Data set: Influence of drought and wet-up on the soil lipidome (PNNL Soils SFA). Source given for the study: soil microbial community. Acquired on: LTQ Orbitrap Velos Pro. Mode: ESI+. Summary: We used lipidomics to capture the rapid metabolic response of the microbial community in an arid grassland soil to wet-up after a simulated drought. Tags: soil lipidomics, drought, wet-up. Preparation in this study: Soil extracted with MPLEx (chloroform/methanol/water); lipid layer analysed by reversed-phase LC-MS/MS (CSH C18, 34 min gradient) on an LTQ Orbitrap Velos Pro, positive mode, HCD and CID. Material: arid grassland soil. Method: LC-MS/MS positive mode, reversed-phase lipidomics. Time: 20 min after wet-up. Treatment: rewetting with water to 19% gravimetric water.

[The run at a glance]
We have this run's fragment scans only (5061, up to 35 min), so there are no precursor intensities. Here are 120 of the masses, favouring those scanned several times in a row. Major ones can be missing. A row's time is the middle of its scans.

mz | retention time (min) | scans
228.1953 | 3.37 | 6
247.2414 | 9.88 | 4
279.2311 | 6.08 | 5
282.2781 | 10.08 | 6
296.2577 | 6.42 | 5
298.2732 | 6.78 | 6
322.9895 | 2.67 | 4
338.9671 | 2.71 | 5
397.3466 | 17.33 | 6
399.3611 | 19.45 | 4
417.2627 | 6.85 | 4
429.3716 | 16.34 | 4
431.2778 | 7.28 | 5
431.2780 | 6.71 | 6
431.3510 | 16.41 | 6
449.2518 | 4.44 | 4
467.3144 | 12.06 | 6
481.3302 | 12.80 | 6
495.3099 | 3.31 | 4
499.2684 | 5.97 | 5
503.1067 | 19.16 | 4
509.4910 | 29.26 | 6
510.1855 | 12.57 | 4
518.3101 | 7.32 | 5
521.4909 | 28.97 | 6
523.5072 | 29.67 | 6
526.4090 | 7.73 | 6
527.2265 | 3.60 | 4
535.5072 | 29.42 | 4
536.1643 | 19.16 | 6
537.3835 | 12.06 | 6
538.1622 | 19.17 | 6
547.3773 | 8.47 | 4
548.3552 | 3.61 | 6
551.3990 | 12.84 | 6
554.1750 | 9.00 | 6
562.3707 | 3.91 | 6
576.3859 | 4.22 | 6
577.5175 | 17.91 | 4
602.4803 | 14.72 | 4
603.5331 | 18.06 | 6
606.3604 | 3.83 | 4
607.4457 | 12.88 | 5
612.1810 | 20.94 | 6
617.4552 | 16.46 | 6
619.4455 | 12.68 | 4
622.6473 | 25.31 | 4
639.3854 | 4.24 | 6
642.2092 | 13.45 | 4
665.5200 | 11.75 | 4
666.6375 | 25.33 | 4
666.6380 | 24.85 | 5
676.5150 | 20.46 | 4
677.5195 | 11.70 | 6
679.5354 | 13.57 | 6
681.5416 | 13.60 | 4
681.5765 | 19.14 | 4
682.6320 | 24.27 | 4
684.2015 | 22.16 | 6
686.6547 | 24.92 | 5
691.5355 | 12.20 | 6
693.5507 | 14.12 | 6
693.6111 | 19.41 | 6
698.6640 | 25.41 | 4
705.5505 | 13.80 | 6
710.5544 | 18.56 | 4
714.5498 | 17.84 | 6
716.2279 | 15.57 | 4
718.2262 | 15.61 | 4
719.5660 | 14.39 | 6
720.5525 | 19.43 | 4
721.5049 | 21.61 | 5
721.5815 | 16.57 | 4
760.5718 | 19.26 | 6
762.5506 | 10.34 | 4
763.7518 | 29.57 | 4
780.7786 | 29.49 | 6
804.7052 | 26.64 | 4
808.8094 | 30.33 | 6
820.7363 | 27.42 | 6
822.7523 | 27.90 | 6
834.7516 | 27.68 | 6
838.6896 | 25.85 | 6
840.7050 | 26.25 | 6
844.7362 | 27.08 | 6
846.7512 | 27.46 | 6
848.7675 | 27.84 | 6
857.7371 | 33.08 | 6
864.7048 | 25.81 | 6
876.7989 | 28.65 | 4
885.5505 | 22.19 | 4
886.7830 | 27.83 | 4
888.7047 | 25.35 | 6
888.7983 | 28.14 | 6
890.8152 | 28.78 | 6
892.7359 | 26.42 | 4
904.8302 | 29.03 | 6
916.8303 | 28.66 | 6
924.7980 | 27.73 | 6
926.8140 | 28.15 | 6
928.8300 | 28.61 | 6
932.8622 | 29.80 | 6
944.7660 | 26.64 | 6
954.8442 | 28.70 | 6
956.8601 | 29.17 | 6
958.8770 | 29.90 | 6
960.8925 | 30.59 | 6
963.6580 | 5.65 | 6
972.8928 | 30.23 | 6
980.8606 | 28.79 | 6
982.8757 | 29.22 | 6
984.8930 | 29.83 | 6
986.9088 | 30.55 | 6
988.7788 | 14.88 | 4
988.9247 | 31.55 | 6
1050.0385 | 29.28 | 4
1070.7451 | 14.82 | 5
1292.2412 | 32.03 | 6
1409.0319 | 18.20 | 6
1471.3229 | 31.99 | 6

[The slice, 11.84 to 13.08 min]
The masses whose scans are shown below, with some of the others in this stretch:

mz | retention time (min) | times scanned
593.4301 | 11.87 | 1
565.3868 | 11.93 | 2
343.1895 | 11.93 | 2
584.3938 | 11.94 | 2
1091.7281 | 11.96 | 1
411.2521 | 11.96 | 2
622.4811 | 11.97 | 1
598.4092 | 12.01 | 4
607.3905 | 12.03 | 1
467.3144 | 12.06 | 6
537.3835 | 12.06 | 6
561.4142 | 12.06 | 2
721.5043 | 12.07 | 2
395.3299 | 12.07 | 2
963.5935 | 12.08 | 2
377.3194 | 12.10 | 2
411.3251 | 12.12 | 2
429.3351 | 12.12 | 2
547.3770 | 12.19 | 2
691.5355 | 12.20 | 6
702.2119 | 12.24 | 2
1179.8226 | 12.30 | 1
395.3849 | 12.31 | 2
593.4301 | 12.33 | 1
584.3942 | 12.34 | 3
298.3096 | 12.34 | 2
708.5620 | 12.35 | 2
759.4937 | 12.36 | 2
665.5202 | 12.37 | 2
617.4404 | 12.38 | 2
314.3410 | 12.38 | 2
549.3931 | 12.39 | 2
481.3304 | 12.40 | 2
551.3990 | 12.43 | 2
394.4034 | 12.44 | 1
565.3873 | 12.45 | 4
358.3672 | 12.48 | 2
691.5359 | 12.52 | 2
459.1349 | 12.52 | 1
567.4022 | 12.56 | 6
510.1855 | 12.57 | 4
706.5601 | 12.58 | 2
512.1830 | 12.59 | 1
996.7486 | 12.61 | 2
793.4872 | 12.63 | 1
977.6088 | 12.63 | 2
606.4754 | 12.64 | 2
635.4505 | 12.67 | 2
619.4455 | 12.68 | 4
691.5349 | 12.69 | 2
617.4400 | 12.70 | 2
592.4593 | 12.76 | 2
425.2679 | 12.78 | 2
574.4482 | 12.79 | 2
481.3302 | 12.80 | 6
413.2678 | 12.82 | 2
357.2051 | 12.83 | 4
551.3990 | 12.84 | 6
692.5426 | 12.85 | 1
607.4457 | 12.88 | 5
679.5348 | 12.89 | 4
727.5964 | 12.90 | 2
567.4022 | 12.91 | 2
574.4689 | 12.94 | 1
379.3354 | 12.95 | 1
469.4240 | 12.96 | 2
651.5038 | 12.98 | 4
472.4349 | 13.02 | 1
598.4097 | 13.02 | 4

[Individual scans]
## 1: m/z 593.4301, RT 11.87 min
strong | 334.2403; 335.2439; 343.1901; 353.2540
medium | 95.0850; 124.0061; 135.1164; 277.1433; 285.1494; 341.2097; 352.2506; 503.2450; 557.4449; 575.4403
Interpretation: Low-mass fragments fit 135.1164 C10H15+, 95.0850 C7H11+. Candidate ion formulas, none certain: C37H57N2O4+ 0.25. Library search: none.

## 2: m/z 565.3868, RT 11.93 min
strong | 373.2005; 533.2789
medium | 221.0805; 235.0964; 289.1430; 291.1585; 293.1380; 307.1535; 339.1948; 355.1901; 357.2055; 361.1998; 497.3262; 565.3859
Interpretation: Composition C36H53O5+; not identified further. Estimated probability 0.92.
Annotated peaks: 565.3859 precursor | 497.3262 C31H45O5+ (C5H8 lost) | 373.2005 C22H29O5+ (C14H24 lost) | 361.1998 C21H29O5+ | 357.2055 C22H29O4+ | 355.1901 C22H27O4+ | 339.1948 C22H27O3+ | 307.1535 C17H23O5+ | 293.1380 C16H21O5+ | 291.1585 C17H23O4+ | 289.1430 C17H21O4+ | 235.0964 C13H15O4+ | 221.0805 C12H13O4+

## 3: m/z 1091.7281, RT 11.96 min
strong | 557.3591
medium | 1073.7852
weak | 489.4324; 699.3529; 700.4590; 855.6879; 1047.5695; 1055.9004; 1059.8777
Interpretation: Best ion formula, uncertain: C70H100NaO8+. This ion alone may not settle the call.

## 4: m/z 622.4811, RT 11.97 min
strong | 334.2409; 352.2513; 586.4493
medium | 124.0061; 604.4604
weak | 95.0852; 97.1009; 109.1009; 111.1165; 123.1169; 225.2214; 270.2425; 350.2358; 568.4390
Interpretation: Low-mass fragments fit 109.1009 C8H13+, 95.0852 C7H11+. No formula scored well. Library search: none.

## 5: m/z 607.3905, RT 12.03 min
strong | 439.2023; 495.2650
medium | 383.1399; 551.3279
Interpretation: Ion C38H56O4P+, likely [M+H]+ of C38H55O4P; structure open. Estimated probability 0.88.
Annotated peaks: 551.3279 C34H48O4P+ (C4H8 lost) | 495.2650 C30H40O4P+ (C8H16 lost) | 439.2023 C26H32O4P+ (C12H24 lost) | 383.1399 C22H24O4P+
Structure candidates for C38H55O4P [M+H]+, most likely first: CC(C)(C)c1ccc(OP(=O)(Oc2ccc(C(C)(C)C)cc2C(C)(C)C)Oc2ccc(C(C)(C)C)cc2C(C)(C)C)cc1 (in silico), p=16% | (2-tert-butylphenyl) bis(2,4-ditert-butylphenyl) phosphate, CC(C)(C)c1ccc(OP(=O)(Oc2ccccc2C(C)(C)C)Oc2ccc(C(C)(C)C)cc2C(C)(C)C)c(C(C)(C)C)c1, p=4% | something else, p=80%

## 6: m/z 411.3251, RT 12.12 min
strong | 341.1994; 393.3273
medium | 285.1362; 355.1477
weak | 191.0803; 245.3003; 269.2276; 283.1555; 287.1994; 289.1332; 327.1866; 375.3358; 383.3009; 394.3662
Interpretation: Best ion formula, uncertain: C28H43O2+. This ion alone may not settle the call. Some main peaks are unassigned, so the spectrum may be mixed.

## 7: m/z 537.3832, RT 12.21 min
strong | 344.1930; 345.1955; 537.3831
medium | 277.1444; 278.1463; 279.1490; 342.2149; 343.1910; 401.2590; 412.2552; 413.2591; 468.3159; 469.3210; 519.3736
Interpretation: Best ion formula, uncertain: C35H51O4+. The selected precursor is its M+2 isotope peak.

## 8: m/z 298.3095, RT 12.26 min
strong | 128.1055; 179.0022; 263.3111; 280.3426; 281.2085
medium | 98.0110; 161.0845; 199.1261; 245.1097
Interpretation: Best ion formula, uncertain: C19H40NO+.

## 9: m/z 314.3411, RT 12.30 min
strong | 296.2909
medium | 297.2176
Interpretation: Best ion formula, uncertain: C20H44NO+. A better scan would help confirm this. Some main peaks are unassigned, so the spectrum may be mixed.

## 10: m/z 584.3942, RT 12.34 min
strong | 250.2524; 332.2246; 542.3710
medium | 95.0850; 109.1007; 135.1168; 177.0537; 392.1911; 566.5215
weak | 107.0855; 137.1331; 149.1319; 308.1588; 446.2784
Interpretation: Low-mass fragments fit 149.1319 C11H17+, 135.1168 C10H15+, 109.1007 C8H13+, 107.0855 C8H11+, 95.0850 C7H11+. No formula scored well. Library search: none.

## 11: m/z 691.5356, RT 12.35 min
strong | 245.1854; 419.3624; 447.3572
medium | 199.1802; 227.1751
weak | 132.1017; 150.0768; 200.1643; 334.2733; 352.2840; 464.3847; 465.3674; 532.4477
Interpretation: Best ion formula, uncertain: C39H71N4O6+. Estimated probability 0.54.
Annotated peaks: 465.3674 C27H49N2O4+ | 447.3572 C27H47N2O3+ | 419.3624 C26H47N2O2+ | 352.2840 C21H38NO3+ | 334.2733 C21H36NO2+ | 245.1854 C12H25N2O3+ | 227.1751 C12H23N2O2+ | 200.1643 C11H22NO2+ | 199.1802 C11H23N2O+ | 132.1017 C6H14NO2+

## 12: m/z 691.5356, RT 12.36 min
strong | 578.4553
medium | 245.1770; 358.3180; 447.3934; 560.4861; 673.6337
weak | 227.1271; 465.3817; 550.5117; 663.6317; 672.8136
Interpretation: Likely inorganic or metal-containing ion. A better scan would help confirm this. Estimated probability 0.78.

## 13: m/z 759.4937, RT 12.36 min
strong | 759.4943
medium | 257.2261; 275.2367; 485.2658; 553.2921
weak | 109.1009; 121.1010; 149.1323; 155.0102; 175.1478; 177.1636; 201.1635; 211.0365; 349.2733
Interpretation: Candidate ion formulas, none certain: C44H72O8P+ 0.65. Top candidate: [M+H]+ of C44H71O8P. Under C44H72O8P+: peaks explained: 553.2921 C29H46O8P+, 485.2658 C25H42O7P+, 349.2733 C22H37O3+, 275.2367 C19H31O+, 257.2261 C19H29+, 211.0365 C6H12O6P+, 201.1635 C15H21+, 177.1636 C13H21+, 175.1478 C13H19+, 155.0102 C3H8O5P+, 149.1323 C11H17+, 121.1010 C9H13+, 109.1009 C8H13+. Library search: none.

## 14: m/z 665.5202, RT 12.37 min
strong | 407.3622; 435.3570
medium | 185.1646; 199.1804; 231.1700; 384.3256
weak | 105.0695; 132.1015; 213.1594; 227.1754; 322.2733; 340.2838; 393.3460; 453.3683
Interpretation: Ion C37H69N4O6+, likely [M+H]+ of C37H68N4O6; structure open. Estimated probability 0.86.
Annotated peaks: 453.3683 C26H49N2O4+ | 435.3570 C26H47N2O3+ | 407.3622 C25H47N2O2+ | 384.3256 C26H42NO+ | 340.2838 C20H38NO3+ | 322.2733 C20H36NO2+ | 231.1700 C11H23N2O3+ | 227.1754 C12H23N2O2+ | 213.1594 C11H21N2O2+ | 199.1804 C11H23N2O+ | 185.1646 C10H21N2O+

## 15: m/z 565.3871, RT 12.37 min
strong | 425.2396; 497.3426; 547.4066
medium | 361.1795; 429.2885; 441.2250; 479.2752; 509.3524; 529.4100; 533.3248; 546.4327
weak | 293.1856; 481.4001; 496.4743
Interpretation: Best ion formula, uncertain: C36H53O5+. Some main peaks are unassigned, so the spectrum may be mixed.

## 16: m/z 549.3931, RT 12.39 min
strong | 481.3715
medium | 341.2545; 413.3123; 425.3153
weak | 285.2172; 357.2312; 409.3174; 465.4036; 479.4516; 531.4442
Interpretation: Best ion formula, uncertain: C36H53O4+. A better scan would help confirm this.

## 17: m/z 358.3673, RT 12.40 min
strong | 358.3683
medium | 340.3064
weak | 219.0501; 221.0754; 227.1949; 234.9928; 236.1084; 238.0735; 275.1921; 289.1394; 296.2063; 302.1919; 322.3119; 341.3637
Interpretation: Best ion formula, uncertain: C22H48NO2+.

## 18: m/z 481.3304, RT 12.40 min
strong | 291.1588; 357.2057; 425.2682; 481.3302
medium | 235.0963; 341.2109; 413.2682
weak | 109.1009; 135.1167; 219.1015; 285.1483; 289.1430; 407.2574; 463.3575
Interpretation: Best ion formula, uncertain: C31H45O4+. Estimated probability 0.88.
Annotated peaks: 481.3302 precursor | 425.2682 C27H37O4+ (C4H8 lost) | 413.2682 C26H37O4+ (C5H8 lost) | 407.2574 C27H35O3+ (C4H10O lost) | 357.2057 C22H29O4+ (C9H16 lost) | 341.2109 C22H29O3+ (C9H16O lost) | 291.1588 C17H23O4+ (C14H22 lost) | 285.1483 C18H21O3+ (C13H24O lost) | 235.0963 C13H15O4+

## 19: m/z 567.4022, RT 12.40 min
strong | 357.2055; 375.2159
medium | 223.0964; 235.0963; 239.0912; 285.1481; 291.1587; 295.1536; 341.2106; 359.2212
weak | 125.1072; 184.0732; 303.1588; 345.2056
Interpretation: Ion C36H55O5+, likely [M+H]+ of C36H54O5; structure open. Estimated probability 0.90.
Annotated peaks: 375.2159 C22H31O5+ (C14H24 lost) | 359.2212 C22H31O4+ | 357.2055 C22H29O4+ | 345.2056 C21H29O4+ | 341.2106 C22H29O3+ | 303.1588 C18H23O4+ | 295.1536 C16H23O5+ | 291.1587 C17H23O4+ | 285.1481 C18H21O3+ | 239.0912 C12H15O5+ | 235.0963 C13H15O4+ | 223.0964 C12H15O4+
Structure candidates for C36H54O5 [M+H]+, most likely first: CCC(C)C(=O)C12C(=O)C3(CC=C(C)CCC=C(C)C)CC(CC(C(C)(C)O)C(CC=C(C)C)(C3=O)C1=O)C2(C)C, p=6% | CCC(C)C(=O)C1C(=O)C2(CC=C(C)C)OC(=O)C(CC=C(C)CCC=C(C)C)(CC(CC=C(C)C)C1(C)C)C2=O, p=4% | something else, p=90%

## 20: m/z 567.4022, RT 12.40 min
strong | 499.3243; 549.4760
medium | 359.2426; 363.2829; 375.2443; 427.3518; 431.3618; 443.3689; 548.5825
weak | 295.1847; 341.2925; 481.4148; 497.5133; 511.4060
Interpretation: Best ion formula, uncertain: C36H55O5+. A better scan would help confirm this. Some main peaks are unassigned, so the spectrum may be mixed.

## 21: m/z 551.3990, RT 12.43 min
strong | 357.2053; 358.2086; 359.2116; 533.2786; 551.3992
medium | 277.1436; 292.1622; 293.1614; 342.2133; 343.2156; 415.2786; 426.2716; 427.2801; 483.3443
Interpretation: Best ion formula, uncertain: C36H53O4+. The selected precursor is its M+2 isotope peak.

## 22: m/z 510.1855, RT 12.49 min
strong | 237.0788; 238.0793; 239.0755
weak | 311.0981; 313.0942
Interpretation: Candidate ion formulas, none certain: C26H28N3O8+ 0.27. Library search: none.

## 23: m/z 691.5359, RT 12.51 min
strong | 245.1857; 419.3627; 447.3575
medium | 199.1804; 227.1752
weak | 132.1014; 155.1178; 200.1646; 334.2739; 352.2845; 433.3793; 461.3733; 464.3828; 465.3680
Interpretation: Best ion formula, uncertain: C39H71N4O6+. Estimated probability 0.54.
Annotated peaks: 461.3733 C28H49N2O3+ | 447.3575 C27H47N2O3+ | 433.3793 C27H49N2O2+ | 419.3627 C26H47N2O2+ | 352.2845 C21H38NO3+ | 334.2739 C21H36NO2+ | 245.1857 C12H25N2O3+ | 227.1752 C12H23N2O2+ | 200.1646 C11H22NO2+ | 199.1804 C11H23N2O+ | 132.1014 C6H14NO2+

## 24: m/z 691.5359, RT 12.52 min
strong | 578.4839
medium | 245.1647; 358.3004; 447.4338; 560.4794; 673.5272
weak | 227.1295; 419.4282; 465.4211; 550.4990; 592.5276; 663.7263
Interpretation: Likely inorganic or metal-containing ion. A better scan would help confirm this. Estimated probability 0.78.

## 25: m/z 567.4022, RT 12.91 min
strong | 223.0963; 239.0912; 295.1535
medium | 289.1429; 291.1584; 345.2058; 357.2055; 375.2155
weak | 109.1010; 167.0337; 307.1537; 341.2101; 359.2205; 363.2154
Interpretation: Tentatively Furoadhyperforin B, CCC(C)C(=O)C12C(=O)C3=C(OC(C(C)(C)O)C3)C(CC=C(C)C)(CC(CC=C(C)C)C1(C)CCC=C(C)C)C2=O or a related isomer (C36H54O5, [M+H]+). Estimated probability 0.52.
Annotated peaks: 375.2155 C22H31O5+ (C14H24 lost) | 363.2154 C21H31O5+ | 359.2205 C22H31O4+ | 357.2055 C22H29O4+ | 345.2058 C21H29O4+ | 341.2101 C22H29O3+ | 307.1537 C17H23O5+ | 295.1535 C16H23O5+ | 291.1584 C17H23O4+ | 289.1429 C17H21O4+ | 239.0912 C12H15O5+ | 223.0963 C12H15O4+ | 167.0337 C8H7O4+ | 109.1010 C8H13+

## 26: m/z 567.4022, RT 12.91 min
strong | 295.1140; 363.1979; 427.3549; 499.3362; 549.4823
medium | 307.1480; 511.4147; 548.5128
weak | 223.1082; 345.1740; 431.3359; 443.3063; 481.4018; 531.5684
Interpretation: Best ion formula, uncertain: C36H55O5+. Some main peaks are unassigned, so the spectrum may be mixed.

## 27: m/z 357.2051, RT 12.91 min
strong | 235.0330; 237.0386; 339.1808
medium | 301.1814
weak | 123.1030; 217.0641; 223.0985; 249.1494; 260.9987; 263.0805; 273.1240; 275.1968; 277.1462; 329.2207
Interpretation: Composition C22H29O4+; not identified further. A better scan would help confirm this. Some main peaks are unassigned, so the spectrum may be mixed.

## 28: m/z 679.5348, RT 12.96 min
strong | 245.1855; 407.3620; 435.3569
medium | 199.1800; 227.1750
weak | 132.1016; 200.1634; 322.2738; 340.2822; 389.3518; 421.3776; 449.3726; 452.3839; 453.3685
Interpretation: Best ion formula, uncertain: C38H71N4O6+. Estimated probability 0.58.
Annotated peaks: 453.3685 C26H49N2O4+ | 449.3726 C27H49N2O3+ | 435.3569 C26H47N2O3+ | 421.3776 C26H49N2O2+ | 407.3620 C25H47N2O2+ | 322.2738 C20H36NO2+ | 245.1855 C12H25N2O3+ | 227.1750 C12H23N2O2+ | 200.1634 C11H22NO2+ | 199.1800 C11H23N2O+ | 132.1016 C6H14NO2+

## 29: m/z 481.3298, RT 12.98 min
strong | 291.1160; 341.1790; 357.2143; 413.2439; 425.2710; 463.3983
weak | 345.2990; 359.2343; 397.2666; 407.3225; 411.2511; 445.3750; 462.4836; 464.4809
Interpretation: Best ion formula, uncertain: C31H45O4+. A better scan would help confirm this. Some main peaks are unassigned, so the spectrum may be mixed.

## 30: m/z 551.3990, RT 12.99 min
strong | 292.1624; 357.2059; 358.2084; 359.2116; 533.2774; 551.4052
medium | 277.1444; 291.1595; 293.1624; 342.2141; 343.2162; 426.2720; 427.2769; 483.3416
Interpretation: Best ion formula, uncertain: C36H53O4+. The selected precursor is its M+2 isotope peak.

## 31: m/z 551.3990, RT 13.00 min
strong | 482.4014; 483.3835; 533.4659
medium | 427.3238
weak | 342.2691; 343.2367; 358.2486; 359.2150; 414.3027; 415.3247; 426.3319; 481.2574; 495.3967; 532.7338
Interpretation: Best ion formula, uncertain: C36H53O4+. The selected precursor is its M+2 isotope peak. Estimated probability 0.64.

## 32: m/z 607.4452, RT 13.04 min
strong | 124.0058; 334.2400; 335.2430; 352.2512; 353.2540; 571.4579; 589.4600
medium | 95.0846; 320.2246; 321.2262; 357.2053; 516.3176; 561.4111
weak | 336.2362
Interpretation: Low-mass fragments fit 95.0846 C7H11+. No formula scored well. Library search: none.

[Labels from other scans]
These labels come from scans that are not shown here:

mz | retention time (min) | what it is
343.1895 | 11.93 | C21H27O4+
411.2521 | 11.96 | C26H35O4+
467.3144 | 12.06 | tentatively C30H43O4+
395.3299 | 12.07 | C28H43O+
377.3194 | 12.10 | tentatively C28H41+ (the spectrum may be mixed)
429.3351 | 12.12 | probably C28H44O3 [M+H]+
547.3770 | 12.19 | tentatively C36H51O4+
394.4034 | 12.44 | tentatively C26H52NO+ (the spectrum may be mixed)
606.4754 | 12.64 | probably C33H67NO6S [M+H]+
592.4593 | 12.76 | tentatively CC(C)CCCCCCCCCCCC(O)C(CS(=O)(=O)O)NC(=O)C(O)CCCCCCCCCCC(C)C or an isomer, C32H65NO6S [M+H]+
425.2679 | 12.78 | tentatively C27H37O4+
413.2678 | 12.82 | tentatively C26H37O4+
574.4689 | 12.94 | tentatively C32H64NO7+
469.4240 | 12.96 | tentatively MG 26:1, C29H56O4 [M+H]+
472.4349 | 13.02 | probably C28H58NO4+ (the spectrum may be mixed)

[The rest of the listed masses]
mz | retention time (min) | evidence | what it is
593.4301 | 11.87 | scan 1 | unknown
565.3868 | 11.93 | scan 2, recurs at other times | C36H53O5+ (perhaps background, or a peak's tail)
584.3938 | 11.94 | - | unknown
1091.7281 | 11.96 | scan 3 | tentatively C70H100NaO8+
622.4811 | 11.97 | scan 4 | unknown
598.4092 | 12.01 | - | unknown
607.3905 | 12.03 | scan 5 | probably C38H55O4P [M+H]+
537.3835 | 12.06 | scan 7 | perhaps an isotope peak of C35H51O4+
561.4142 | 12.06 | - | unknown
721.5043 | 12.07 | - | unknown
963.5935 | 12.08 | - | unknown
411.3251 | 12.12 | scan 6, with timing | probably [M+H-H2O]+ of the molecule that gives 429.3351 (C28H44O3)
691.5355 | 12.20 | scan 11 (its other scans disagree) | tentatively C39H71N4O6+
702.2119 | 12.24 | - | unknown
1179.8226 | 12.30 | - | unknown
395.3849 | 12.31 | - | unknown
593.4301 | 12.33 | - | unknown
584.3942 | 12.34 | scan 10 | unknown
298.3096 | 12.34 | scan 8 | tentatively C19H40NO+
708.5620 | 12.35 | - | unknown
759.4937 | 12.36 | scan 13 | unknown
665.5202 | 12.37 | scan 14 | probably C37H68N4O6 [M+H]+
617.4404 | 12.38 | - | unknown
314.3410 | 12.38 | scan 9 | tentatively C20H44NO+ (the spectrum may be mixed)
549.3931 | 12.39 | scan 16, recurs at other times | tentatively C36H53O4+ (perhaps background, or a peak's tail)
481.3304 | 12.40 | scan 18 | tentatively C31H45O4+
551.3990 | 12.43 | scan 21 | perhaps an isotope peak of C36H53O4+
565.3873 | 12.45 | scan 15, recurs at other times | tentatively C36H53O5+ (the spectrum may be mixed) (perhaps background, or a peak's tail)
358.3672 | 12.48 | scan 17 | tentatively C22H48NO2+
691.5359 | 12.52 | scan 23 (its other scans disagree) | tentatively C39H71N4O6+
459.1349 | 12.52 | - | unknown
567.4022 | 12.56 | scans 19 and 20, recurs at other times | probably C36H54O5 [M+H]+ (perhaps background, or a peak's tail)
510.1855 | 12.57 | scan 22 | unknown
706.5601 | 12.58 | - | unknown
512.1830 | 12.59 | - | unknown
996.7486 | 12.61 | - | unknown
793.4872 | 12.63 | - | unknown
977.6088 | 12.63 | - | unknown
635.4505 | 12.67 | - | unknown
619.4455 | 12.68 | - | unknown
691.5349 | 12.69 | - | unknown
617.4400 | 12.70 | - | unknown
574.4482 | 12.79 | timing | probably [M+H-H2O]+ of the molecule that gives 592.4593 (C32H65NO6S)
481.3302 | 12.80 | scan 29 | tentatively C31H45O4+ (the spectrum may be mixed)
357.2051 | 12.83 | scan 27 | probably C22H29O4+ (the spectrum may be mixed)
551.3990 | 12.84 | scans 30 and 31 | perhaps an isotope peak of C36H53O4+
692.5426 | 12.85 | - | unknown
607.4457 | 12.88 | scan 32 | unknown
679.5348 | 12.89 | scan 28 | tentatively C38H71N4O6+
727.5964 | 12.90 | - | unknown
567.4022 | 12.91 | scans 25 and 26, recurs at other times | tentatively Furoadhyperforin B or an isomer, C36H54O5 [M+H]+ (perhaps background, or a peak's tail)
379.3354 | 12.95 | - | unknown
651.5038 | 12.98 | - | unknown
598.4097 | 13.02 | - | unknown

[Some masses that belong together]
- At 12.12 min, 2 masses probably come from one molecule, C28H44O3: 429.3351 [M+H]+ and 411.3251 [M+H-H2O]+.
- At 12.76 min, 2 masses probably come from one molecule, tentatively CC(C)CCCCCCCCCCCC(O)C(CS(=O)(=O)O)NC(=O)C(O)CCCCCCCCCCC(C)C or an isomer (C32H65NO6S): 592.4593 [M+H]+ and 574.4482 [M+H-H2O]+.